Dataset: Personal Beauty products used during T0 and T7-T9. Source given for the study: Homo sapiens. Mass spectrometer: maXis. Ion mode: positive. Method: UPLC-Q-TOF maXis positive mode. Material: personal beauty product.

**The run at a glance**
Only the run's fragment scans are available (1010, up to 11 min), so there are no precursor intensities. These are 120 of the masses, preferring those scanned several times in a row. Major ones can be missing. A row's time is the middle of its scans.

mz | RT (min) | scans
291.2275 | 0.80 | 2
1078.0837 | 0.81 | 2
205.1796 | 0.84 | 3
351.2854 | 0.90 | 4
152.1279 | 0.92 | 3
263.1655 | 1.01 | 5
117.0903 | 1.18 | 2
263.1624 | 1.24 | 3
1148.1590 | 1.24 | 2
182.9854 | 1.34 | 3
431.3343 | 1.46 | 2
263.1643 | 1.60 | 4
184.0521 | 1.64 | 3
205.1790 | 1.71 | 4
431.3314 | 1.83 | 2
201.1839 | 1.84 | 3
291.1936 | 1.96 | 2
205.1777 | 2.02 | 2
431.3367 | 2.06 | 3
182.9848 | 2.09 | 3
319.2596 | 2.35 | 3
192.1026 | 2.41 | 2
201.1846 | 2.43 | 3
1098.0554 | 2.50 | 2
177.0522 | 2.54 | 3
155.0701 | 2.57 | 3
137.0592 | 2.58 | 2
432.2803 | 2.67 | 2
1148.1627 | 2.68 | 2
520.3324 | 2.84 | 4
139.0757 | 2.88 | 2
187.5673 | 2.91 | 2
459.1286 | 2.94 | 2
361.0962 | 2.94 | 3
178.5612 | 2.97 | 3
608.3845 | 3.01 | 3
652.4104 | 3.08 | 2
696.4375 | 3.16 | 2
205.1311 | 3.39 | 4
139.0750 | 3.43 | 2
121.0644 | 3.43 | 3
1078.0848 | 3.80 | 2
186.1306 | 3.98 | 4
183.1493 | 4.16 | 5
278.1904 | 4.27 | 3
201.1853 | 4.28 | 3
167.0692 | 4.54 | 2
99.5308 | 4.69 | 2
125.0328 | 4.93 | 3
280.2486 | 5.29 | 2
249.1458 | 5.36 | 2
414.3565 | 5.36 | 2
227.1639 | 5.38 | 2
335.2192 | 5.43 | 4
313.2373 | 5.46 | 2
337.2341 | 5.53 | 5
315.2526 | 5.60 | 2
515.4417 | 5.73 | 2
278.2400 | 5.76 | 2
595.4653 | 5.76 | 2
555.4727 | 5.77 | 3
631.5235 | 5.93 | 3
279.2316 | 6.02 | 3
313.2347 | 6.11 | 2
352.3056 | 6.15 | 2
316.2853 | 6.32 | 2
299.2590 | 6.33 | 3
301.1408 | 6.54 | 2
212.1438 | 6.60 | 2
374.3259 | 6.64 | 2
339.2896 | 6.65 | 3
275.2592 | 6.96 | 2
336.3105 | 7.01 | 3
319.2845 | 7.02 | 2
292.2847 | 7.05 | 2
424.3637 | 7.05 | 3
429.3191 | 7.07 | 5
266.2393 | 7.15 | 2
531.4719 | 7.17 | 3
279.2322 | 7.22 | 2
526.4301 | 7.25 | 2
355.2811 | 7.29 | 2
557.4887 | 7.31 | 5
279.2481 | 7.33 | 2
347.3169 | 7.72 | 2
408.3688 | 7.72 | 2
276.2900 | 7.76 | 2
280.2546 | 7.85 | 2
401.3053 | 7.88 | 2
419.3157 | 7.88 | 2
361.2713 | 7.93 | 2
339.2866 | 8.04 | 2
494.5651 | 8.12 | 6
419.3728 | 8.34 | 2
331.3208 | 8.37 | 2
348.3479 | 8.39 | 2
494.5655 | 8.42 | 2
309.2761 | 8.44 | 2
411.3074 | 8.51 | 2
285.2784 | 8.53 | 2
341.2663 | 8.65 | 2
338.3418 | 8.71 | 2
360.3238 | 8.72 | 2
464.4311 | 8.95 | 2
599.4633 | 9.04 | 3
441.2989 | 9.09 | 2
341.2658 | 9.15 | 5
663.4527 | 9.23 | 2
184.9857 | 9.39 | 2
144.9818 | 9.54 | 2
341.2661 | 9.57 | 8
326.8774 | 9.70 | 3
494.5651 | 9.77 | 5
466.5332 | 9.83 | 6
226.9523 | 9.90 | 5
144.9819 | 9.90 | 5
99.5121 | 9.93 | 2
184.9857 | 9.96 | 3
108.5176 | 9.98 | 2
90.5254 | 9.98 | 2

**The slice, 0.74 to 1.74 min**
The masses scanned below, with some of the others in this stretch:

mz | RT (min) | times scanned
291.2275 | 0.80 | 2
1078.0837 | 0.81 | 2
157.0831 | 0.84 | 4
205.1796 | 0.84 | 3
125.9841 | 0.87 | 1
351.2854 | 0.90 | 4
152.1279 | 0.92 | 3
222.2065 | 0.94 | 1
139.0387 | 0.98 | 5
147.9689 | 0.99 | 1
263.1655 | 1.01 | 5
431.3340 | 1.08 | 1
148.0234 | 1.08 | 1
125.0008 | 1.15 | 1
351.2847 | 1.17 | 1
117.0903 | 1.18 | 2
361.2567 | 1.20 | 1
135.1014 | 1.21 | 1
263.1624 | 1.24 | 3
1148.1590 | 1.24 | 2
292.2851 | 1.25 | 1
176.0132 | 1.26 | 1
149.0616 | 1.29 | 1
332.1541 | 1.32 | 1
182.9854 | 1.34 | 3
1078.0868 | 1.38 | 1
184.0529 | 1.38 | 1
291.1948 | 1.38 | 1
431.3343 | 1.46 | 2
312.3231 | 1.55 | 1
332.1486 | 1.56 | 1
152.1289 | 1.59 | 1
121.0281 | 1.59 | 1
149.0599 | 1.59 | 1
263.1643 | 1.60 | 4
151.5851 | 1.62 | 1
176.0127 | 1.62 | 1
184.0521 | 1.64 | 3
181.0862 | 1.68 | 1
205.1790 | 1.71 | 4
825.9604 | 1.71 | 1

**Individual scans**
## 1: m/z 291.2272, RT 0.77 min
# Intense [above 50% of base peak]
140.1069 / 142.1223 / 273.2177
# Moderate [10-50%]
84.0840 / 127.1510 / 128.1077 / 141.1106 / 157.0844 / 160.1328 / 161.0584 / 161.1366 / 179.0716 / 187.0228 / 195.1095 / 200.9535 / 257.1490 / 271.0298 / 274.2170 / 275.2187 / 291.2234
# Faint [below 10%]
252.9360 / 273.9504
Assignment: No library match. Ranked ion formulas (unconfirmed): C14H31N2O4+, score 0.69. The first would be C14H30N2O4 as [M+H]+. Under C14H31N2O4+: assigned ions: 273.2177 C14H29N2O3+, 160.1328 C8H18NO2+, 157.0844 C8H13O3+, 142.1223 C8H16NO+, 140.1069 C8H14NO+, 128.1077 C7H14NO+. Neutral losses: H2O to 273.2177.

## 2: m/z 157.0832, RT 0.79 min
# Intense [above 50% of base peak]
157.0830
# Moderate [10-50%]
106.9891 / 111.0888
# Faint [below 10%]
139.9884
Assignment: Best ion formula, uncertain: C6H14NaO3+. Another ion of the same compound would help confirm this.

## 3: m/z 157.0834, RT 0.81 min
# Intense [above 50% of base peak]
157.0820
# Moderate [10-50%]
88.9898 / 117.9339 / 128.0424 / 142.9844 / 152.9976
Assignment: Best ion formula, uncertain: C6H14NaO3+. Another ion of the same compound would help confirm this.

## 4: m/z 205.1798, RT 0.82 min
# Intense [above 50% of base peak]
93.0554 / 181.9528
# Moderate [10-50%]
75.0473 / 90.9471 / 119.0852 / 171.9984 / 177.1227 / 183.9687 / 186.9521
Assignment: Tentatively the lipid MG O-8:0 (C11H24O3, [M+H]+). Much of the strong signal is not assigned to this ion.

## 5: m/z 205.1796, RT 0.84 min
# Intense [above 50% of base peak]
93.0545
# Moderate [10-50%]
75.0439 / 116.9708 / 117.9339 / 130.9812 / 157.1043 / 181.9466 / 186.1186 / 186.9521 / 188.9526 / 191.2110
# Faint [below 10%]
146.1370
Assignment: C11H25O3+; most likely C11H24O3 as [M+H]+. No structure assigned. Much of the strong signal is not assigned to this ion.

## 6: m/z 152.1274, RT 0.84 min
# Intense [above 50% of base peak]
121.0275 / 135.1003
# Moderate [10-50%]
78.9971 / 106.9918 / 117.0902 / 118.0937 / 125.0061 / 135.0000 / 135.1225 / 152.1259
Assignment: Composition C6H18NO3+; not identified further. A better scan would help confirm this.

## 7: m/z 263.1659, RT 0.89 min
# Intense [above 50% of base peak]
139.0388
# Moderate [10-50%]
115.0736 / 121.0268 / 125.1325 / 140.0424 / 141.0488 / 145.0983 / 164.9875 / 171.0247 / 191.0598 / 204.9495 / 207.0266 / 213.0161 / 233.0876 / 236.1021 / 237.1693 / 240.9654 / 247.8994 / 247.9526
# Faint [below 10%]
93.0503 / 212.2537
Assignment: Best ion formula, uncertain: C16H23O3+. A better scan would help confirm this. Much of the strong signal is not assigned to this ion.

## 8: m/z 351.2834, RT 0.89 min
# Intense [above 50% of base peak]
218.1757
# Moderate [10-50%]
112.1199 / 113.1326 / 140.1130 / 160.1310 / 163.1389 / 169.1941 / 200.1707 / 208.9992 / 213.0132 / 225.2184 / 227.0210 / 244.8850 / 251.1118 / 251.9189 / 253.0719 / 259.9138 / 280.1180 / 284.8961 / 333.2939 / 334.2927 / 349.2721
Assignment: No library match. Formula: undetermined. Small ions: 169.1941 C12H25+, 113.1326 C8H17+.

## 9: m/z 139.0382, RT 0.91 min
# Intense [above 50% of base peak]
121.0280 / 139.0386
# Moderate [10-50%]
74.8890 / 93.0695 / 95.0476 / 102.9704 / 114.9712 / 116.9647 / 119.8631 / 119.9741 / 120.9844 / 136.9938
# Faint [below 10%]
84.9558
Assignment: Composition C7H7O3+; not identified further. A better scan would help confirm this.

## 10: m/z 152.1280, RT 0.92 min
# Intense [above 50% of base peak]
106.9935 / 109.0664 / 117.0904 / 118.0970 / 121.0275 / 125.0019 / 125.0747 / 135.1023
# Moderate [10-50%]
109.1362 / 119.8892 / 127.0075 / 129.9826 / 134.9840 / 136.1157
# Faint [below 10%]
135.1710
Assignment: Composition C6H18NO3+; not identified further. A better scan would help confirm this. Much of the strong signal is not assigned to this ion.

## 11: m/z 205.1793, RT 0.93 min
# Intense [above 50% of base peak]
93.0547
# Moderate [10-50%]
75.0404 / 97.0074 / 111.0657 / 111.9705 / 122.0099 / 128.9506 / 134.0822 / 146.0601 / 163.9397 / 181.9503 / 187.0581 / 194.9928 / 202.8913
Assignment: Tentatively the lipid MG O-8:0 (C11H24O3, [M+H]+). Much of the strong signal is not assigned to this ion.

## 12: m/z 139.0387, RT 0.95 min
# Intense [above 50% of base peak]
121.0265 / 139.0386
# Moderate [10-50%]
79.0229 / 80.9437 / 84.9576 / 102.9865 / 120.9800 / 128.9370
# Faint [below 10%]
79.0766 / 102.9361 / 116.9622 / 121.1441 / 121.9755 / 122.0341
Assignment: Best ion formula, uncertain: C7H7O3+.

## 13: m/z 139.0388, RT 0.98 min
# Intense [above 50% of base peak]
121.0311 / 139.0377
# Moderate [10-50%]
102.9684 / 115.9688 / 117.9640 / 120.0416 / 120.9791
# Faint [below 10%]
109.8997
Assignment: Best ion formula, uncertain: C7H7O3+.

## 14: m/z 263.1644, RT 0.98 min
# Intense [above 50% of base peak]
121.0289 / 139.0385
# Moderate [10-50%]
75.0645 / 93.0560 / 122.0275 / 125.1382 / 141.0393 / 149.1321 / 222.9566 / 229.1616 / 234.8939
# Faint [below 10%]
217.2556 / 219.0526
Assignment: Best ion formula, uncertain: C16H23O3+. (p = 0.70).
Possible structures for C16H22O3 [M+H]+ (probability):
non-8-enyl 4-hydroxybenzoate, C=CCCCCCCCOC(=O)c1ccc(O)cc1 (0.17)
[(E)-non-6-enyl] 4-hydroxybenzoate, CCC=CCCCCCOC(=O)c1ccc(O)cc1 (0.14)
[(E)-non-5-enyl] 4-hydroxybenzoate, CCCC=CCCCCOC(=O)c1ccc(O)cc1 (0.08)
Homosalate, CC1CC(OC(=O)c2ccccc2O)CC(C)(C)C1 (0.08)
[(E)-non-4-enyl] 4-hydroxybenzoate, CCCCC=CCCCOC(=O)c1ccc(O)cc1 (0.06)
other (0.47)
Annotated peaks:
149.1321 C11H17+ loss of C5H6O3
139.0385 C7H7O3+ loss of C9H16
121.0289 C7H5O2+ loss of C9H18O

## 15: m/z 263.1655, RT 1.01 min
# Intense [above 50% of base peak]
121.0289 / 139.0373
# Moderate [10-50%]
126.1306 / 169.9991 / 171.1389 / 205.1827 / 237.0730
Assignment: Composition C16H23O3+; not identified further. A better scan would help confirm this. Much of the strong signal is not assigned to this ion.

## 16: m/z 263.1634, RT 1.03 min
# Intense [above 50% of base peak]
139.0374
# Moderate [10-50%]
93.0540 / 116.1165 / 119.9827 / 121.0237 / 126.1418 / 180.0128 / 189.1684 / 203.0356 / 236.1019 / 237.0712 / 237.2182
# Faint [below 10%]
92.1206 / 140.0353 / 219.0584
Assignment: Composition C16H23O3+; not identified further. A better scan would help confirm this.

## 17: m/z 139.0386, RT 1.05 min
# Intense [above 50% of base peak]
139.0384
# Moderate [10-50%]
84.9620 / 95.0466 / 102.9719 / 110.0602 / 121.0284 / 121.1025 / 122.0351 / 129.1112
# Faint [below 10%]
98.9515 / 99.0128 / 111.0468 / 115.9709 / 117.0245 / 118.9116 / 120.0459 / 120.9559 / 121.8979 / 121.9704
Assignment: C7H7O3+; most likely C7H6O3 as [M+H]+. No structure assigned.

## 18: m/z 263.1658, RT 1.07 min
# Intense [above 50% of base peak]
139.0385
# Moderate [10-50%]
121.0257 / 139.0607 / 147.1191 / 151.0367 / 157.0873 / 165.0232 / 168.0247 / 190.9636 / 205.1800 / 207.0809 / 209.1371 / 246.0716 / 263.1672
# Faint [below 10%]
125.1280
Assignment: Composition C16H23O3+; not identified further. A better scan would help confirm this. Much of the strong signal is not assigned to this ion.

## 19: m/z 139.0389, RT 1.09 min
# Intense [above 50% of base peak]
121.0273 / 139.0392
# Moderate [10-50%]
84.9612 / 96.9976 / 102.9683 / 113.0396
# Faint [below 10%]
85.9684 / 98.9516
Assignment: Best ion formula, uncertain: C7H7O3+.

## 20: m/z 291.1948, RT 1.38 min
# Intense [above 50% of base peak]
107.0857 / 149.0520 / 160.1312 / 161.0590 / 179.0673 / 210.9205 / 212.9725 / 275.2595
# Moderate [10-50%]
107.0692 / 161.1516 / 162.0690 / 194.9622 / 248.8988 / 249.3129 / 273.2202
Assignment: Tentatively Octinoxate, CCCCC(CC)COC(=O)C=Cc1ccc(OC)cc1 or a related isomer (C18H26O3, [M+H]+). Much of the strong signal is not assigned to this ion.

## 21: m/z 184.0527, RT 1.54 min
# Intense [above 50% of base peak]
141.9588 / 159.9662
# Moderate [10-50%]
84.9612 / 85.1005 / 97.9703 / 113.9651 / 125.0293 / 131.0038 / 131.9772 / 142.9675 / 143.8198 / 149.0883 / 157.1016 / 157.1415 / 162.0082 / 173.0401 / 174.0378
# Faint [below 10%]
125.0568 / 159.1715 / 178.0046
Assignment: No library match. Formula: undetermined.

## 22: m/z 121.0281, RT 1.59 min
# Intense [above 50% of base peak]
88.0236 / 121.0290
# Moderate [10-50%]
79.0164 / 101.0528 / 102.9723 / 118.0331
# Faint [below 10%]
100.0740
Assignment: Best ion formula, uncertain: C7H5O2+. Another ion of the same compound would help confirm this.

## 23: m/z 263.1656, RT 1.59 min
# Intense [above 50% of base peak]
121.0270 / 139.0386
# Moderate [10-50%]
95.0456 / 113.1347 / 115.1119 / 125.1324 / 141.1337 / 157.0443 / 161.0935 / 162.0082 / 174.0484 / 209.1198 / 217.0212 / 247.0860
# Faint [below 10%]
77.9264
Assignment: Best ion formula, uncertain: C16H23O3+. A better scan would help confirm this. Much of the strong signal is not assigned to this ion.

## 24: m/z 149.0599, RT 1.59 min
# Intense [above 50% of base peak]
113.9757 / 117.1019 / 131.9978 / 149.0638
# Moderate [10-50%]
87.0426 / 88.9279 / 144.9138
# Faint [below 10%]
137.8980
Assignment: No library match. Formula: undetermined. Small ions: 87.0426 C4H7O2+.

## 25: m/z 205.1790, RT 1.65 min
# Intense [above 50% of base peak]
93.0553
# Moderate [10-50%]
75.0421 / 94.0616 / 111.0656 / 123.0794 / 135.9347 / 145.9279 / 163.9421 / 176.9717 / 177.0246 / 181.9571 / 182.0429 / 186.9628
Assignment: Tentatively the lipid MG O-8:0 (C11H24O3, [M+H]+). Much of the strong signal is not assigned to this ion.

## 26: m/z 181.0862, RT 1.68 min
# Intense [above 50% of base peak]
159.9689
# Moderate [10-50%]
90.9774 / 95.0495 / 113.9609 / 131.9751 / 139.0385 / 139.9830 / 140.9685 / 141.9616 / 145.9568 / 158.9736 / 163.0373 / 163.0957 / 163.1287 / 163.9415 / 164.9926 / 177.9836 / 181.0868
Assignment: Best ion formula, uncertain: C10H13O3+. Much of the strong signal is not assigned to this ion.

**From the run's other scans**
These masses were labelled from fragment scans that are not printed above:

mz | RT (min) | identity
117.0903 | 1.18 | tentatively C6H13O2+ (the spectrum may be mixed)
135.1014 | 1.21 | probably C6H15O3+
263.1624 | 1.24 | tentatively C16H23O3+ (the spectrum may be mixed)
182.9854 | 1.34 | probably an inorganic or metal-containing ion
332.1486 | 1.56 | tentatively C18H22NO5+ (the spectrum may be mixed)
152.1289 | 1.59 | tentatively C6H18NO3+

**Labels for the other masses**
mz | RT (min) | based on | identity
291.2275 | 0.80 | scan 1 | unknown
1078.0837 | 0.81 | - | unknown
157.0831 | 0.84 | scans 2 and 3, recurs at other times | tentatively C6H14NaO3+ (perhaps background, or a peak's tail)
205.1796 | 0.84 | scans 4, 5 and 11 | tentatively MG O-8:0, C11H24O3 [M+H]+ (the spectrum may be mixed)
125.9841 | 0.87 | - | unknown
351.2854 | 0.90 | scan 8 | unknown
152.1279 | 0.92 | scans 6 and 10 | probably C6H18NO3+
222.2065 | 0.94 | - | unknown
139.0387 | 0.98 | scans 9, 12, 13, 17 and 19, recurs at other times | probably C7H6O3 [M+H]+ (perhaps background, or a peak's tail)
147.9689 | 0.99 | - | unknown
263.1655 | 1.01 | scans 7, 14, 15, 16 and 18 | tentatively C16H23O3+ (the spectrum may be mixed)
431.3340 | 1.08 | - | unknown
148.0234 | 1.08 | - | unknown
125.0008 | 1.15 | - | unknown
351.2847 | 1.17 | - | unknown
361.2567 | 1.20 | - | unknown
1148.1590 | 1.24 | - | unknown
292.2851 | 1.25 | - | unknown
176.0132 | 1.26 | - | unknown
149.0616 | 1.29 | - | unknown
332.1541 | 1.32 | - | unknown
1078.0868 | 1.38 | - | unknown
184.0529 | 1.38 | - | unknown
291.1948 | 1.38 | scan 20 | tentatively Octinoxate or an isomer, C18H26O3 [M+H]+ (the spectrum may be mixed), usually a lab contaminant
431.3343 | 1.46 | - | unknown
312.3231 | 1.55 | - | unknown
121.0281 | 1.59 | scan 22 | tentatively C7H5O2+
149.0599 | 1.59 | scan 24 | unknown
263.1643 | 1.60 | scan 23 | tentatively C16H23O3+ (the spectrum may be mixed)
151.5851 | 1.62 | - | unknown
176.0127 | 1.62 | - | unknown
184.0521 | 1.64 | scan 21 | unknown
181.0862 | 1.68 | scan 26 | tentatively C10H13O3+ (the spectrum may be mixed)
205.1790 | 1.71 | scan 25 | tentatively MG O-8:0, C11H24O3 [M+H]+ (the spectrum may be mixed)
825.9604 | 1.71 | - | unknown